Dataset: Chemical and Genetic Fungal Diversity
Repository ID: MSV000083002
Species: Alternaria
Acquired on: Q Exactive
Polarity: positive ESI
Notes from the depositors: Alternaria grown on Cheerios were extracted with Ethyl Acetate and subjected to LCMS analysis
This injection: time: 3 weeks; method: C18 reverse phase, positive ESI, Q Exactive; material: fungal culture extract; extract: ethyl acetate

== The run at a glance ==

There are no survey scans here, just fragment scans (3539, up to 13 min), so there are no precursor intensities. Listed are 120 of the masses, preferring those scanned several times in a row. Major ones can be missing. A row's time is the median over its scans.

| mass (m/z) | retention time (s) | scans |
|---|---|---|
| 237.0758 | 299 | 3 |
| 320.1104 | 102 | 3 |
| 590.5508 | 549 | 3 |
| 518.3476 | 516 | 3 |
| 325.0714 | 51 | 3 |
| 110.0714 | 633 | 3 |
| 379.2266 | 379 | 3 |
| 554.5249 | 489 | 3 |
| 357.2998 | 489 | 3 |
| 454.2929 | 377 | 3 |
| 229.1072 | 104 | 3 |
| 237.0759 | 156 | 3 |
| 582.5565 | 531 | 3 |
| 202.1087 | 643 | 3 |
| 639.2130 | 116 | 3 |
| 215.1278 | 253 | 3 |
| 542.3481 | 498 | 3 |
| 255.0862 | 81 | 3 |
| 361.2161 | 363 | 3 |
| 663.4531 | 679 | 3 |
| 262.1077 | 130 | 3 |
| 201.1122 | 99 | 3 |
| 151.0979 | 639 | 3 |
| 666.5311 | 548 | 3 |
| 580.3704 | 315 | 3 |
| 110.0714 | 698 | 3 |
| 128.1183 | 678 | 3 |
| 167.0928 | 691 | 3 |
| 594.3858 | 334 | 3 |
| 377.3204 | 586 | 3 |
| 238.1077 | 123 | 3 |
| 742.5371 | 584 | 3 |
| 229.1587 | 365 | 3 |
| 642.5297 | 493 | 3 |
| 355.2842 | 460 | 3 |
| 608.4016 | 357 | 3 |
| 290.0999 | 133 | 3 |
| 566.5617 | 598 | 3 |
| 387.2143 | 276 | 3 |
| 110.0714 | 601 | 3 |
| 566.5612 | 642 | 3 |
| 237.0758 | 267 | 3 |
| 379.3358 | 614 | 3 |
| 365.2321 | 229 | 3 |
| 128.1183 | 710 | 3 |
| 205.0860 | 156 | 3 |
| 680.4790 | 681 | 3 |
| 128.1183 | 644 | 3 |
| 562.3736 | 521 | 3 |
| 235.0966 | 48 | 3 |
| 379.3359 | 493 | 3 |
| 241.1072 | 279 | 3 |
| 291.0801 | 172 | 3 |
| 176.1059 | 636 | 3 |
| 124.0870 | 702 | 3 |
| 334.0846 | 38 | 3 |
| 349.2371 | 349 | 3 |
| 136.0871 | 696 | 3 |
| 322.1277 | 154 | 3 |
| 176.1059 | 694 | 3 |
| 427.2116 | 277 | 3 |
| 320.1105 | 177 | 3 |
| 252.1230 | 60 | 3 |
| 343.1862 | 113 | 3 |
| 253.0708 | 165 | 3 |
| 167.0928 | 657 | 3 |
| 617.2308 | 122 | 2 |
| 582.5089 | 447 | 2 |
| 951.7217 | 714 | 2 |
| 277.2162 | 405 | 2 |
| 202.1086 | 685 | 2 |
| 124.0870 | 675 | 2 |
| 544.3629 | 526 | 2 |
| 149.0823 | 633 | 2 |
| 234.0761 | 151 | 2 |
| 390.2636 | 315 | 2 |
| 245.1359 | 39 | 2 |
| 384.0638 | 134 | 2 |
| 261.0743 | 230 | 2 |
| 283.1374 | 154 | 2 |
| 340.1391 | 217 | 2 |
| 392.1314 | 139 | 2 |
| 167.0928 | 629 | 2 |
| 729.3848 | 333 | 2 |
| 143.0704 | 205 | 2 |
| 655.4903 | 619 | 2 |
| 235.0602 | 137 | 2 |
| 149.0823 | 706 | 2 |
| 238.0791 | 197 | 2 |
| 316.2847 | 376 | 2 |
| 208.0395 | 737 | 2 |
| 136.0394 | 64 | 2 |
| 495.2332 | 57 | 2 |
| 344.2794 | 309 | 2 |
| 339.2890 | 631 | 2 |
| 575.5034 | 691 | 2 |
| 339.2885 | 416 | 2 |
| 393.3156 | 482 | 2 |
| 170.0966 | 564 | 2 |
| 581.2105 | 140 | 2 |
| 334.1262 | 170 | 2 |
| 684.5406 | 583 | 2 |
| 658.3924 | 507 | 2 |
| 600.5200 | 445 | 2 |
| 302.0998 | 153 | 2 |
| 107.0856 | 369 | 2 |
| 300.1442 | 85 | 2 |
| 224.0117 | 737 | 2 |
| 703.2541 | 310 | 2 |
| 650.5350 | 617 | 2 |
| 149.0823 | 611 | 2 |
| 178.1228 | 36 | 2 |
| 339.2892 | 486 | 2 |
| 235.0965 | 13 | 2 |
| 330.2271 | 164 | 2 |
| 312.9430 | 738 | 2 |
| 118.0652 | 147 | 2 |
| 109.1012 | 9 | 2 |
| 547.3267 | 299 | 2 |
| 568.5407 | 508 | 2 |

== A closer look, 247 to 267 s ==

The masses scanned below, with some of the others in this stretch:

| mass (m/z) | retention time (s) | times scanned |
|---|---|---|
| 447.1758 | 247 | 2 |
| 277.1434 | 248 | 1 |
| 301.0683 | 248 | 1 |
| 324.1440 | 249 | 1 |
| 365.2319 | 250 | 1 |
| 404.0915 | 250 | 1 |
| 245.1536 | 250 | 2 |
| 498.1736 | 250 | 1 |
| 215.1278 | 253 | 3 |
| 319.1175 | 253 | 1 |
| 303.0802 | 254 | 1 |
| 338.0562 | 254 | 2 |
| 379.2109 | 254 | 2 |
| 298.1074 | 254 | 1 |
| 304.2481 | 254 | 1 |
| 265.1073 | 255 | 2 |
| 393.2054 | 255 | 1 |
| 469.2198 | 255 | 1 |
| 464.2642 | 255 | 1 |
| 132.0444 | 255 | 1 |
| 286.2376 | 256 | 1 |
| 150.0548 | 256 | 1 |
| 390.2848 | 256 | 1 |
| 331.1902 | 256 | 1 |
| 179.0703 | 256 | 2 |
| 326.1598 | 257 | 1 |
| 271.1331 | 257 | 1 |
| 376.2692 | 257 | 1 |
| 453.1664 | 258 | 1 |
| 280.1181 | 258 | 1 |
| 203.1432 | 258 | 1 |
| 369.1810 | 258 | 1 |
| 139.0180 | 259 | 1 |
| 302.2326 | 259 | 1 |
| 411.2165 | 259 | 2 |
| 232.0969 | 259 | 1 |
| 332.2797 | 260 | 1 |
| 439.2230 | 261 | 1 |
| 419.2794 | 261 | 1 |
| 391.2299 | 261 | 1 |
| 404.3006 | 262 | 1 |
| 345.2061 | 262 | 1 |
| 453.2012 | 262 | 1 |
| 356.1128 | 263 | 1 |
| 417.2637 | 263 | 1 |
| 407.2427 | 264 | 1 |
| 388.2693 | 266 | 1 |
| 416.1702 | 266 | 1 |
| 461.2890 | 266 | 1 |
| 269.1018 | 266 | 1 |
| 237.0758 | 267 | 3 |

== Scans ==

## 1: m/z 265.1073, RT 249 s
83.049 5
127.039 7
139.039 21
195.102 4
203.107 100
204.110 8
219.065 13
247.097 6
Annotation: The ion is C14H17O5+.
Fragment ions: 247.097 C14H15O4+; 219.065 C12H11O4+; 203.107 C13H15O2+; 195.102 C11H15O3+; 139.039 C7H7O3+; 127.039 C6H7O3+; 83.049 C5H7O+

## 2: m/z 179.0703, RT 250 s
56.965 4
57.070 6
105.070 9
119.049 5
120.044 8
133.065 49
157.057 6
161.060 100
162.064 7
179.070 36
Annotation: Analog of 1-acetyl-2,4-dimethoxybenzene (COc1ccc(C(C)=O)c(OC)c1); mass difference -2.0157, -H2. That gives C10H10O3 ([M+H]+). Likely change: two fewer hydrogens (one more ring or double bond). Treat the relationship as a lead only.
Fragment ions: 179.070 precursor; 161.060 C10H9O2+; 133.065 C9H9O+; 119.049 C8H7O+; 105.070 C8H9+

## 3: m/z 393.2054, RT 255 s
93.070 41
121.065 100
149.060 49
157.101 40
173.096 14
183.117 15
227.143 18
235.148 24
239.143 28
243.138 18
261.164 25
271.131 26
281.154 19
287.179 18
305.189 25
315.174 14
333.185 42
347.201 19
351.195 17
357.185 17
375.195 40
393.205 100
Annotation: The ion is C25H29O4+.
Fragment ions: 393.205 precursor; 375.195 C25H27O3+; 357.185 C25H25O2+; 351.195 C23H27O3+; 347.201 C24H27O2+; 333.185 C23H25O2+; 315.174 C23H23O+; 287.179 C22H23+; 281.154 C19H21O2+; 261.164 C20H21+; 243.138 C16H19O2+; 239.143 C17H19O+; 235.148 C18H19+; 227.143 C16H19O+; 183.117 C14H15+; 173.096 C12H13O+; 157.101 C12H13+; 149.060 C9H9O2+; 121.065 C8H9O+; 93.070 C7H9+

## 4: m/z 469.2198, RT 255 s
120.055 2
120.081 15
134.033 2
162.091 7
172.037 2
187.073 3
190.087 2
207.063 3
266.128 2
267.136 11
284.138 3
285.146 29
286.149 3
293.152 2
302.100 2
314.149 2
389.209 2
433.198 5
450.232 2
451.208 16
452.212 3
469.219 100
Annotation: Small ions: 120.081 C8H10N+.

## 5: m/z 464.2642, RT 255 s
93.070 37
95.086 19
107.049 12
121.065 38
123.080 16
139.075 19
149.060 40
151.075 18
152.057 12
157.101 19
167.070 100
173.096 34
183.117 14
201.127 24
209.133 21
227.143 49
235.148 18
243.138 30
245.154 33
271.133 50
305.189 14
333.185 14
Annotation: Ion C25H38NO7+, likely [M+NH4]+ of C25H34O7; structure open.
Fragment ions: 333.185 C23H25O2+; 305.189 C22H25O+; 271.133 C17H19O3+; 245.154 C16H21O2+; 243.138 C16H19O2+; 235.148 C18H19+; 227.143 C16H19O+; 209.133 C16H17+; 201.127 C14H17O+; 183.117 C14H15+; 173.096 C12H13O+; 167.070 C9H11O3+; 157.101 C12H13+; 151.075 C9H11O2+; 149.060 C9H9O2+; 139.075 C8H11O2+; 123.080 C8H11O+; 121.065 C8H9O+; 107.049 C7H7O+; 95.086 C7H11+; 93.070 C7H9+

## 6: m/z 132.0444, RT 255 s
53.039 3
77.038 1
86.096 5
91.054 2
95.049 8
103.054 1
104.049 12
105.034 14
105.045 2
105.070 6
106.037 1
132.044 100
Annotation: The ion is C8H6NO+. Another ion of the same compound would help confirm this.
Fragment ions: 132.044 precursor; 105.034 C7H5O+; 104.049 C7H6N+; 77.038 C6H5+

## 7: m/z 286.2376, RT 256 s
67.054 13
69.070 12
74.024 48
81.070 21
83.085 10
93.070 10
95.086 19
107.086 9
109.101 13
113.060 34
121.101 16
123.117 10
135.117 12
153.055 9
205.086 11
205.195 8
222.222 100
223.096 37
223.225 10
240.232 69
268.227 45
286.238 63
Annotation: The ion is C16H32NO3+.
Fragment ions: 286.238 precursor; 268.227 C16H30NO2+; 240.232 C15H30NO+; 222.222 C15H28N+; 205.195 C15H25+; 135.117 C10H15+; 123.117 C9H15+; 113.060 C6H9O2+; 109.101 C8H13+; 107.086 C8H11+; 95.086 C7H11+; 93.070 C7H9+; 83.085 C6H11+; 81.070 C6H9+; 74.024 C2H4NO2+; 69.070 C5H9+; 67.054 C5H7+

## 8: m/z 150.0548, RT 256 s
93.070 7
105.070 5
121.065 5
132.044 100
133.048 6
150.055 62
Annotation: Ion C8H8NO2+, likely [M+H]+ of C8H7NO2; structure open.
Fragment ions: 150.055 precursor; 132.044 C8H6NO+

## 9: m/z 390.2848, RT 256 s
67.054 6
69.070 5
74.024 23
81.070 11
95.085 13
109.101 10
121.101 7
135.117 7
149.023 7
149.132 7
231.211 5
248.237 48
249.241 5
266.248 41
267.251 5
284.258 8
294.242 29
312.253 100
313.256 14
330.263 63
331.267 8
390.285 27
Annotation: Ion C20H40NO6+, likely [M+H]+ of C20H39NO6; structure open.
Fragment ions: 390.285 precursor; 330.263 C18H36NO4+; 312.253 C18H34NO3+; 294.242 C18H32NO2+; 284.258 C17H34NO2+; 266.248 C17H32NO+; 248.237 C17H30N+; 231.211 C17H27+; 149.132 C11H17+; 149.023 C8H5O3+; 135.117 C10H15+; 109.101 C8H13+; 95.085 C7H11+; 81.070 C6H9+; 74.024 C2H4NO2+; 69.070 C5H9+; 67.054 C5H7+

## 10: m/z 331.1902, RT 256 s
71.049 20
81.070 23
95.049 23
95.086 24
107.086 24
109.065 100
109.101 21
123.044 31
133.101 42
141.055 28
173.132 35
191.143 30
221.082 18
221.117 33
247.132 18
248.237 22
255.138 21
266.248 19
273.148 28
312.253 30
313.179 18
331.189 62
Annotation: The ion is C20H27O4+.
Fragment ions: 331.189 precursor; 313.179 C20H25O3+; 273.148 C17H21O3+; 255.138 C17H19O2+; 247.132 C15H19O3+; 221.117 C13H17O3+; 221.082 C12H13O4+; 191.143 C13H19O+; 173.132 C13H17+; 141.055 C7H9O3+; 133.101 C10H13+; 123.044 C7H7O2+; 109.101 C8H13+; 109.065 C7H9O+; 107.086 C8H11+; 95.086 C7H11+; 95.049 C6H7O+; 81.070 C6H9+; 71.049 C4H7O+

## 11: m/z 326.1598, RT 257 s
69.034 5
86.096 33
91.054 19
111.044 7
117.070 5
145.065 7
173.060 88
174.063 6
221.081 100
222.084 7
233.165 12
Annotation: Best ion formula, uncertain: C16H24NO6+.
Fragment ions: 221.081 C12H13O4+; 173.060 C11H9O2+; 145.065 C10H9O+; 117.070 C9H9+; 111.044 C6H7O2+; 91.054 C7H7+; 86.096 C5H12N+; 69.034 C4H5O+

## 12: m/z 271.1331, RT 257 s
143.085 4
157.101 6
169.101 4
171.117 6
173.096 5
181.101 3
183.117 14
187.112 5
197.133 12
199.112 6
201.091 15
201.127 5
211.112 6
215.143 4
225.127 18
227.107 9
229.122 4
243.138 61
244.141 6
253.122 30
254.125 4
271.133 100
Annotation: The ion is C17H19O3+.
Fragment ions: 271.133 precursor; 253.122 C17H17O2+; 243.138 C16H19O2+; 229.122 C15H17O2+; 227.107 C15H15O2+; 225.127 C16H17O+; 215.143 C15H19O+; 211.112 C15H15O+; 201.127 C14H17O+; 201.091 C13H13O2+; 199.112 C14H15O+; 197.133 C15H17+; 187.112 C13H15O+; 183.117 C14H15+; 181.101 C14H13+; 173.096 C12H13O+; 171.117 C13H15+; 169.101 C13H13+; 157.101 C12H13+; 143.085 C11H11+

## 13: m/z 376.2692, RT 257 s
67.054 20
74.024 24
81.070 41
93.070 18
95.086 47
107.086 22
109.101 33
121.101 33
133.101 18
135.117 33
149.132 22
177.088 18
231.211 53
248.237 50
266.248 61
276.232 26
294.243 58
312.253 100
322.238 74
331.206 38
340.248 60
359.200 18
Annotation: Ion C19H38NO6+, likely [M+H]+ of C19H37NO6; structure open.
Fragment ions: 340.248 C19H34NO4+; 322.238 C19H32NO3+; 312.253 C18H34NO3+; 294.243 C18H32NO2+; 276.232 C18H30NO+; 266.248 C17H32NO+; 248.237 C17H30N+; 231.211 C17H27+; 149.132 C11H17+; 135.117 C10H15+; 133.101 C10H13+; 109.101 C8H13+; 107.086 C8H11+; 95.086 C7H11+; 93.070 C7H9+; 81.070 C6H9+; 74.024 C2H4NO2+; 67.054 C5H7+

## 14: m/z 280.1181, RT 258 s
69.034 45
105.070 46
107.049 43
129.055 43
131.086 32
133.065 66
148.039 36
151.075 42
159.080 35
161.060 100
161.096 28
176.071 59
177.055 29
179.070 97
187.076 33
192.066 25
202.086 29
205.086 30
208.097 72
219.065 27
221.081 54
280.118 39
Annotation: The ion is C14H18NO5+.
Fragment ions: 280.118 precursor; 221.081 C12H13O4+; 219.065 C12H11O4+; 208.097 C11H14NO3+; 205.086 C12H13O3+; 202.086 C12H12NO2+; 192.066 C10H10NO3+; 187.076 C12H11O2+; 179.070 C10H11O3+; 177.055 C10H9O3+; 176.071 C10H10NO2+; 161.096 C11H13O+; 161.060 C10H9O2+; 159.080 C11H11O+; 151.075 C9H11O2+; 148.039 C8H6NO2+; 133.065 C9H9O+; 131.086 C10H11+; 129.055 C6H9O3+; 107.049 C7H7O+; 105.070 C8H9+; 69.034 C4H5O+
Structure candidates, most likely first: 32% C=C1C(O)C2(C(=O)N1OC)C(=CCC)C=CC(=O)C2O as [M+H]+; 8% CCC=C1C=CC(=O)C(O)C12C(=O)N(OC)C1(C)OC21 as [M+H]+; 4% CC=CC1C=CC(=O)C(O)C12C(=O)N(OC)C(C)(O)C2O as [M+H-H2O]+; 56% other

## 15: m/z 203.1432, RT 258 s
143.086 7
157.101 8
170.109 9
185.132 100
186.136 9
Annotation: The ion is C14H19O+.
Fragment ions: 185.132 C14H17+; 157.101 C12H13+; 143.086 C11H11+

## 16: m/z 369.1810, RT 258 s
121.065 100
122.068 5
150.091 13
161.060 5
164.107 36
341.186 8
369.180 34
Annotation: Ion C21H25N2O4+, likely [M+H]+ of C21H24N2O4; structure open.
Fragment ions: 369.180 precursor; 341.186 C20H25N2O3+; 164.107 C10H14NO+; 161.060 C10H9O2+; 150.091 C9H12NO+; 121.065 C8H9O+
Structure candidates for C21H24N2O4 [M+H]+, most likely first: 16% COc1ccc(CC2NC(=O)C(Cc3ccc(OC)cc3)N(C)C2=O)cc1 (in silico); 4% COc1ccc(CC2C(=O)N(C)C(Cc3ccc(O)cc3)C(=O)N2C)cc1 (in silico); 80% other

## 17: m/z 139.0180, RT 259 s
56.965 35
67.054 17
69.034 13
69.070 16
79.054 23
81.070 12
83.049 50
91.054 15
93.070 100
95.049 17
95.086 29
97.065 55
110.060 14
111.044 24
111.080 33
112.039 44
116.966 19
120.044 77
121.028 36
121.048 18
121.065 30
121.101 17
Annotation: Reads as calcium adduct ion (CaC4H7N2O+). This scan alone may not settle the call.

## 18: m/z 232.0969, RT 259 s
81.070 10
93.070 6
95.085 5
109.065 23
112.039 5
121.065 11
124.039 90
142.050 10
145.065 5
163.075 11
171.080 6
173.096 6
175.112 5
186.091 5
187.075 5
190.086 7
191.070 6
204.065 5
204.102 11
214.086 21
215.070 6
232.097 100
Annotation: The ion is C13H14NO3+.
Fragment ions: 232.097 precursor; 215.070 C13H11O3+; 214.086 C13H12NO2+; 204.102 C12H14NO2+; 204.065 C11H10NO3+; 191.070 C11H11O3+; 190.086 C11H12NO2+; 187.075 C12H11O2+; 186.091 C12H12NO+; 173.096 C12H13O+; 171.080 C12H11O+; 163.075 C10H11O2+; 145.065 C10H9O+; 142.050 C6H8NO3+; 124.039 C6H6NO2+; 121.065 C8H9O+; 112.039 C5H6NO2+; 109.065 C7H9O+; 95.085 C7H11+; 93.070 C7H9+; 81.070 C6H9+

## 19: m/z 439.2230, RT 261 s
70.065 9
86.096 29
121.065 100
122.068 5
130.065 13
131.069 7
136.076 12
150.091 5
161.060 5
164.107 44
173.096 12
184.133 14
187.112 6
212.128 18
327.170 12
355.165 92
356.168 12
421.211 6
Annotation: Ion C25H31N2O5+, likely [M+H]+ of C25H30N2O5; structure open.
Fragment ions: 421.211 C25H29N2O4+; 355.165 C20H23N2O4+; 327.170 C19H23N2O3+; 212.128 C11H18NO3+; 187.112 C13H15O+; 184.133 C10H18NO2+; 173.096 C12H13O+; 164.107 C10H14NO+; 161.060 C10H9O2+; 150.091 C9H12NO+; 136.076 C8H10NO+; 130.065 C9H8N+; 121.065 C8H9O+; 86.096 C5H12N+; 70.065 C4H8N+

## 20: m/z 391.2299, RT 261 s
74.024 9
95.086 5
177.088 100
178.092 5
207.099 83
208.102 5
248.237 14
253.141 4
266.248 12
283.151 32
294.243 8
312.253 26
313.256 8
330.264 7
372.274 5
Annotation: Ion C15H31N6O6+, likely [M+H]+ of C15H30N6O6; structure open. This scan alone may not settle the call.
Fragment ions: 207.099 C8H11N6O+; 177.088 C7H9N6+; 95.086 C7H11+; 74.024 C2H4NO2+

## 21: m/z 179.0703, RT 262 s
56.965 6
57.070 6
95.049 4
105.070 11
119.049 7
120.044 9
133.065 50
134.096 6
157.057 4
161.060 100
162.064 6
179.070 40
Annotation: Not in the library, but it fragments like 1-acetyl-2,4-dimethoxybenzene (COc1ccc(C(C)=O)c(OC)c1) offset by -2.0157 = -H2. Likely C10H10O3, observed as [M+H]+. The link is tentative.
Fragment ions: 179.070 precursor; 161.060 C10H9O2+; 133.065 C9H9O+; 119.049 C8H7O+; 105.070 C8H9+

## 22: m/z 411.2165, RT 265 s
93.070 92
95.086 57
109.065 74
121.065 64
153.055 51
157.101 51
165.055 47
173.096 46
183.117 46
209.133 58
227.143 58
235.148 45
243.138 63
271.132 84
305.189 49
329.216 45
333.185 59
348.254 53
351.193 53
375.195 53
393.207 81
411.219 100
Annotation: Comes out with scan 5, and together they fit one molecule, C25H34O7, as [M+NH4]+ there and [M+H-2H2O]+ here. So this ion is probably C25H31O5+.
Fragment ions: 411.219 precursor; 393.207 C25H29O4+; 375.195 C25H27O3+; 333.185 C23H25O2+; 305.189 C22H25O+; 271.132 C17H19O3+; 243.138 C16H19O2+; 235.148 C18H19+; 227.143 C16H19O+; 209.133 C16H17+; 183.117 C14H15+; 173.096 C12H13O+; 165.055 C9H9O3+; 157.101 C12H13+; 153.055 C8H9O3+; 121.065 C8H9O+; 109.065 C7H9O+; 95.086 C7H11+; 93.070 C7H9+

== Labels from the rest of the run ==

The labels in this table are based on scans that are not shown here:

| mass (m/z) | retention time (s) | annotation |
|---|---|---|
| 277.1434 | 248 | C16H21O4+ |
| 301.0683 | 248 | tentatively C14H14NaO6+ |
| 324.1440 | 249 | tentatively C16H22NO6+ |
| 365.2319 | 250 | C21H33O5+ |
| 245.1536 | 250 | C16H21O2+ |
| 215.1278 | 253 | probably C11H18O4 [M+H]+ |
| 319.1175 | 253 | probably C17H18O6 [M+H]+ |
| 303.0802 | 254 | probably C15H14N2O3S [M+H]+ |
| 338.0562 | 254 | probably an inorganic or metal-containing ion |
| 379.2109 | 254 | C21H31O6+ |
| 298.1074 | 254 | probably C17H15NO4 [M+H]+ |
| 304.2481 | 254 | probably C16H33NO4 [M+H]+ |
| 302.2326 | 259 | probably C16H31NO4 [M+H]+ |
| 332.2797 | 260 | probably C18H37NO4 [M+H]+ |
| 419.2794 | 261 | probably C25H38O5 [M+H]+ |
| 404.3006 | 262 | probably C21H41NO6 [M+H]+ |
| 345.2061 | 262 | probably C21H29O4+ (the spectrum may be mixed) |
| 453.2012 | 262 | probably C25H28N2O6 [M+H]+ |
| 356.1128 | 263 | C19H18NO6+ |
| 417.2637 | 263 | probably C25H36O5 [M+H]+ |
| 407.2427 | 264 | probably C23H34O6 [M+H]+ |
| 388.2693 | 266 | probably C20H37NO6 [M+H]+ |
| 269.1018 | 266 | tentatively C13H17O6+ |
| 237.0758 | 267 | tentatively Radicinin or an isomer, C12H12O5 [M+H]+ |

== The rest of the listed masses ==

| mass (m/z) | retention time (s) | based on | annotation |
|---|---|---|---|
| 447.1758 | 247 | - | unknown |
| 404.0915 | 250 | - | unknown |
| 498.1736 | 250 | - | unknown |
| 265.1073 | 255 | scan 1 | C14H17O5+ |
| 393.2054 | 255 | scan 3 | C25H29O4+ |
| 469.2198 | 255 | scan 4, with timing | probably [M+Na]+ of the molecule that gives 464.2642 (C25H34O7) |
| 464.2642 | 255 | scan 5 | probably C25H34O7 [M+NH4]+ |
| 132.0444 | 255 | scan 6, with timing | probably [M+H-H2O]+ of the molecule that gives 150.0548 (C8H7NO2) |
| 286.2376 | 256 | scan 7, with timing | probably [M+H-H2O]+ of the molecule that gives 304.2481 (C16H33NO4) |
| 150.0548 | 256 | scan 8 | probably C8H7NO2 [M+H]+ |
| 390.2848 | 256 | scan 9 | probably C20H39NO6 [M+H]+ |
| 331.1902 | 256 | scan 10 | C20H27O4+ |
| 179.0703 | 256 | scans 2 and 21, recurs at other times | probably C10H10O3 [M+H]+ (perhaps background, or a peak's tail) |
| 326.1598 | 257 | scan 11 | tentatively C16H24NO6+ |
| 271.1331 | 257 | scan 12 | C17H19O3+ |
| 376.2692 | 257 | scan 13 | probably C19H37NO6 [M+H]+ |
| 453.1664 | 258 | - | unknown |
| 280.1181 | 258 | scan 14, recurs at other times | C14H18NO5+ (perhaps background, or a peak's tail) |
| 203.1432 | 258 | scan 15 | C14H19O+ |
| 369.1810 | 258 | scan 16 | probably C21H24N2O4 [M+H]+ |
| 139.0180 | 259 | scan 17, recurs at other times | probably a calcium adduct ion (perhaps background, or a peak's tail) |
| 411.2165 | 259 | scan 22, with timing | probably [M+H-2H2O]+ of the molecule that gives 464.2642 (C25H34O7) |
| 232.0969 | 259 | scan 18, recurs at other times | C13H14NO3+ (perhaps background, or a peak's tail) |
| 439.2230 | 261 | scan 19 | probably C25H30N2O5 [M+H]+ |
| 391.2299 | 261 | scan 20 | probably C15H30N6O6 [M+H]+ |
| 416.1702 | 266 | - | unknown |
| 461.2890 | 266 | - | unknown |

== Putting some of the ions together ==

- At 254 s, 2 masses probably come from one molecule, C16H33NO4: 304.2481 [M+H]+ and 286.2376 [M+H-H2O]+.
- At 255 s, 3 masses probably come from one molecule, C25H34O7: 464.2642 [M+NH4]+, 469.2198 [M+Na]+ and 411.2165 [M+H-2H2O]+.
- At 256 s, 2 masses probably come from one molecule, C8H7NO2: 150.0548 [M+H]+ and 132.0444 [M+H-H2O]+.